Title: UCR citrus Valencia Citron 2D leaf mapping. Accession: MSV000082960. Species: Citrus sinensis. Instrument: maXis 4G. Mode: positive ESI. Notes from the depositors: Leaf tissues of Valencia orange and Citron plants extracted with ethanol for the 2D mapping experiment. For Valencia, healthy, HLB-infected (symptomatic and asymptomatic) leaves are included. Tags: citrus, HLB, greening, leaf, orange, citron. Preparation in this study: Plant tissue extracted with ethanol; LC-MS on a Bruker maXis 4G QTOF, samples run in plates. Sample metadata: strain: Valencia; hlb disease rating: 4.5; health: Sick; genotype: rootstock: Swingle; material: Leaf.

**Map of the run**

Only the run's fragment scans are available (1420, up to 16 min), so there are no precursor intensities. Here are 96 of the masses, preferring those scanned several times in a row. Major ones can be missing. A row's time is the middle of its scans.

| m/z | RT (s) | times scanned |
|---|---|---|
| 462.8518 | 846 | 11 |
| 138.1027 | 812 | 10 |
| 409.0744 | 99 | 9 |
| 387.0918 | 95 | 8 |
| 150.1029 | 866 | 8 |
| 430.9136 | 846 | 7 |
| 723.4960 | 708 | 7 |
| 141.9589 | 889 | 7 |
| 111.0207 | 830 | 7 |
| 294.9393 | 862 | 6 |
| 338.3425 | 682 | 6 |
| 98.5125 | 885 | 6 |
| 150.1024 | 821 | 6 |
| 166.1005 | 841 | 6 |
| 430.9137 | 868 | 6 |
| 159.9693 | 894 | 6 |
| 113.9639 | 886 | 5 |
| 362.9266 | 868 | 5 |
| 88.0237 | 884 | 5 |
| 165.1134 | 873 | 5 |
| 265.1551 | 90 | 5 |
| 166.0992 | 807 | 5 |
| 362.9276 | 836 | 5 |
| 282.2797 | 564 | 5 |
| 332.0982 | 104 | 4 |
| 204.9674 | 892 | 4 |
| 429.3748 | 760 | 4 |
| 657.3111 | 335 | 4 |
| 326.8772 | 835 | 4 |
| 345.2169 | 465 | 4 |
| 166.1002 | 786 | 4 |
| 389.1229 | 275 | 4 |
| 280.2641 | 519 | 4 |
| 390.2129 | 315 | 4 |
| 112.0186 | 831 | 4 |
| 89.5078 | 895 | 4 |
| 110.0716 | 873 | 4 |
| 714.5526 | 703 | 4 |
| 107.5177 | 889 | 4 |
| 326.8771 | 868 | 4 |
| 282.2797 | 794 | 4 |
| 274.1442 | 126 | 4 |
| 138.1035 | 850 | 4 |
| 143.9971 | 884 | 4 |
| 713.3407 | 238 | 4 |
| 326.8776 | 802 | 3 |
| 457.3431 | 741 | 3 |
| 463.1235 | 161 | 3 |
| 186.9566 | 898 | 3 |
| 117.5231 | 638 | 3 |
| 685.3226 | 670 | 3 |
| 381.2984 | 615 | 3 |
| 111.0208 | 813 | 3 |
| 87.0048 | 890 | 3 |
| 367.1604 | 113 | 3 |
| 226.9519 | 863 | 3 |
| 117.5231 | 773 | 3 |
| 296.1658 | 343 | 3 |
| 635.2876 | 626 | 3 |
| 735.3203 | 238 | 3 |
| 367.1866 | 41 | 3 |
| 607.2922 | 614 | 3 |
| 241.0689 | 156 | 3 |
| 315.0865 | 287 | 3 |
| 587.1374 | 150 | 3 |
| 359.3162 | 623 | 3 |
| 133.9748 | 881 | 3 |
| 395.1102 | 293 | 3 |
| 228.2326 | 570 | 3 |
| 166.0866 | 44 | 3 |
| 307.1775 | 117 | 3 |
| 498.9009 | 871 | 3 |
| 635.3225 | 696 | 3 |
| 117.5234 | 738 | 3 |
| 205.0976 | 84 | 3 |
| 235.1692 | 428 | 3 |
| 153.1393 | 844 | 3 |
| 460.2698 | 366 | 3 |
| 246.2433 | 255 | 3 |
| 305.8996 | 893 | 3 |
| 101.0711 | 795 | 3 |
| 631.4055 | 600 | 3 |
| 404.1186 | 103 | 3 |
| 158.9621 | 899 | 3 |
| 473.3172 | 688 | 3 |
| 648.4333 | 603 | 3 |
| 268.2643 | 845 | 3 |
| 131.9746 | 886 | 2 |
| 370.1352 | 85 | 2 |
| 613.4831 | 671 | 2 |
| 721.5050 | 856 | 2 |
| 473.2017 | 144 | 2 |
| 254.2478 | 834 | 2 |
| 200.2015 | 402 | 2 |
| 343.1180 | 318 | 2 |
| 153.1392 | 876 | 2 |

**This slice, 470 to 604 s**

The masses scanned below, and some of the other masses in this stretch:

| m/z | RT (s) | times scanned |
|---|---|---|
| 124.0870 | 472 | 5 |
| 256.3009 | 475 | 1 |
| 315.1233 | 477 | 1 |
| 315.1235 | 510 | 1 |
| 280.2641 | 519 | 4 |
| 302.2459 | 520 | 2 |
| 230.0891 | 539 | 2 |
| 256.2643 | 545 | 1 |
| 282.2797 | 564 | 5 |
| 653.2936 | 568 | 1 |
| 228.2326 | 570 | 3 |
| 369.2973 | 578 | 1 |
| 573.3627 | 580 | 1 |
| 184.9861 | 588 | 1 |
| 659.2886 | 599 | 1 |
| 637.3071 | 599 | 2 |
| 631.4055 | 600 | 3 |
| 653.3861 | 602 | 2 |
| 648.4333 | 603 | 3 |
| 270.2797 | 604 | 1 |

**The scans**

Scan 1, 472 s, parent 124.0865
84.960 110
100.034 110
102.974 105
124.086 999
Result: Tentative composition C6H10N3+.

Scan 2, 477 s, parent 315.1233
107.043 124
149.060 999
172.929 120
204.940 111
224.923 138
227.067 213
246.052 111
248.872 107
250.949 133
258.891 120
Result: Tentative composition C18H19O5+. A better scan would help confirm this.
Peaks:
  149.060 C9H9O2+
Structure candidates for C18H18O5 [M+H]+, most likely first:
  Diethylene glycol dibenzoate, O=C(OCCOCCOC(=O)c1ccccc1)c1ccccc1: 8%
  3-(3,4-dimethoxyphenyl)-7-methoxy-2,3-dihydrochromen-4-one, COc1ccc2c(c1)OCC(c1ccc(OC)c(OC)c1)C2=O: 3%
  none of these: 89%

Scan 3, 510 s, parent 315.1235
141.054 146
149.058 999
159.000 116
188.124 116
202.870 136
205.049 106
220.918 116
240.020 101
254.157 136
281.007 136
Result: Candidate ion formulas, none certain: C18H19O5+, score 0.22.

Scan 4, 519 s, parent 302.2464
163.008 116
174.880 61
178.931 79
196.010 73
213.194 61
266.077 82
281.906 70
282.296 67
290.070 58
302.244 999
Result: Tentative composition C18H33NNaO+. This ion alone may not settle the call.

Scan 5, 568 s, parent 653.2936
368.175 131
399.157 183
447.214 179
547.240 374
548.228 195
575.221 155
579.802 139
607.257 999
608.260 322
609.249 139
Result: Likely formula C37H40N4O7 ([M+H]+, ion C37H41N4O7+). Likely class: Tetrapyrroles and derivatives. A better scan would help confirm this.
Peaks:
  368.175 C24H22N3O+
  547.240 C31H35N2O7+
  575.221 C35H31N2O6+
  607.257 C35H35N4O6+ (C2H6O lost)

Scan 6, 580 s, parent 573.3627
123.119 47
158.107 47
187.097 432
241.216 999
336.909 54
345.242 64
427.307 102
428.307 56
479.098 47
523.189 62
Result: Tentative composition C30H53O10+.
Peaks:
  187.097 C9H15O4+
  241.216 C15H29O2+
  427.307 C24H43O6+

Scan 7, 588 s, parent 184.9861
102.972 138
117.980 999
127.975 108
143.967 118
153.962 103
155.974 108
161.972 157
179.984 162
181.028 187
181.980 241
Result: Likely inorganic or metal-containing ion. A better scan would help confirm this.

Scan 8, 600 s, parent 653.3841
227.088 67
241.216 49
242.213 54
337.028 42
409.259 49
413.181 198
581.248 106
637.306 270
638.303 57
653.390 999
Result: Tentative composition C33H58NaO11+. A better scan would help confirm this.

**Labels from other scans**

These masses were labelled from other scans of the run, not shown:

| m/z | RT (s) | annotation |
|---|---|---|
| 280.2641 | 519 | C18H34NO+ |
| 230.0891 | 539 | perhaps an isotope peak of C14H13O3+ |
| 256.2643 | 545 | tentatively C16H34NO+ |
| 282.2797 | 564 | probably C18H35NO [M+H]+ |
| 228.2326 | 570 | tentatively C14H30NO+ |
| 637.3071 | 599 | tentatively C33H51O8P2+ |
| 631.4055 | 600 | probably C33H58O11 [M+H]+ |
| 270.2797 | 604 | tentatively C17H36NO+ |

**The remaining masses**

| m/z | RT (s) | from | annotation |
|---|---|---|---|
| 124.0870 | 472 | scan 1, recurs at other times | tentatively C6H10N3+ (perhaps background, or a peak's tail) |
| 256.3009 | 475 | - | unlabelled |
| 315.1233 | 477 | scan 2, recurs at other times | tentatively C18H19O5+ (perhaps background, or a peak's tail) |
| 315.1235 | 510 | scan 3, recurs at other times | unlabelled (perhaps background, or a peak's tail) |
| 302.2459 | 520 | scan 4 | tentatively C18H33NNaO+ |
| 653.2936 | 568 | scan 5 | probably C37H40N4O7 [M+H]+ |
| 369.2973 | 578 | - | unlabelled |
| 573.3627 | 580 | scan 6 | tentatively C30H53O10+ |
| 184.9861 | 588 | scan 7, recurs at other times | probably an inorganic or metal-containing ion (perhaps background, or a peak's tail) |
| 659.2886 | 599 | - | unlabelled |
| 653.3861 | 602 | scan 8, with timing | probably [M+Na]+ of the molecule that gives 631.4055 (C33H58O11) |
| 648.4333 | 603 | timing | probably [M+NH4]+ of the molecule that gives 631.4055 (C33H58O11) |

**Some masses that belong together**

- At 600 s, 3 masses probably come from one molecule, C33H58O11: 631.4055 [M+H]+, 653.3861 [M+Na]+ and 648.4333 [M+NH4]+.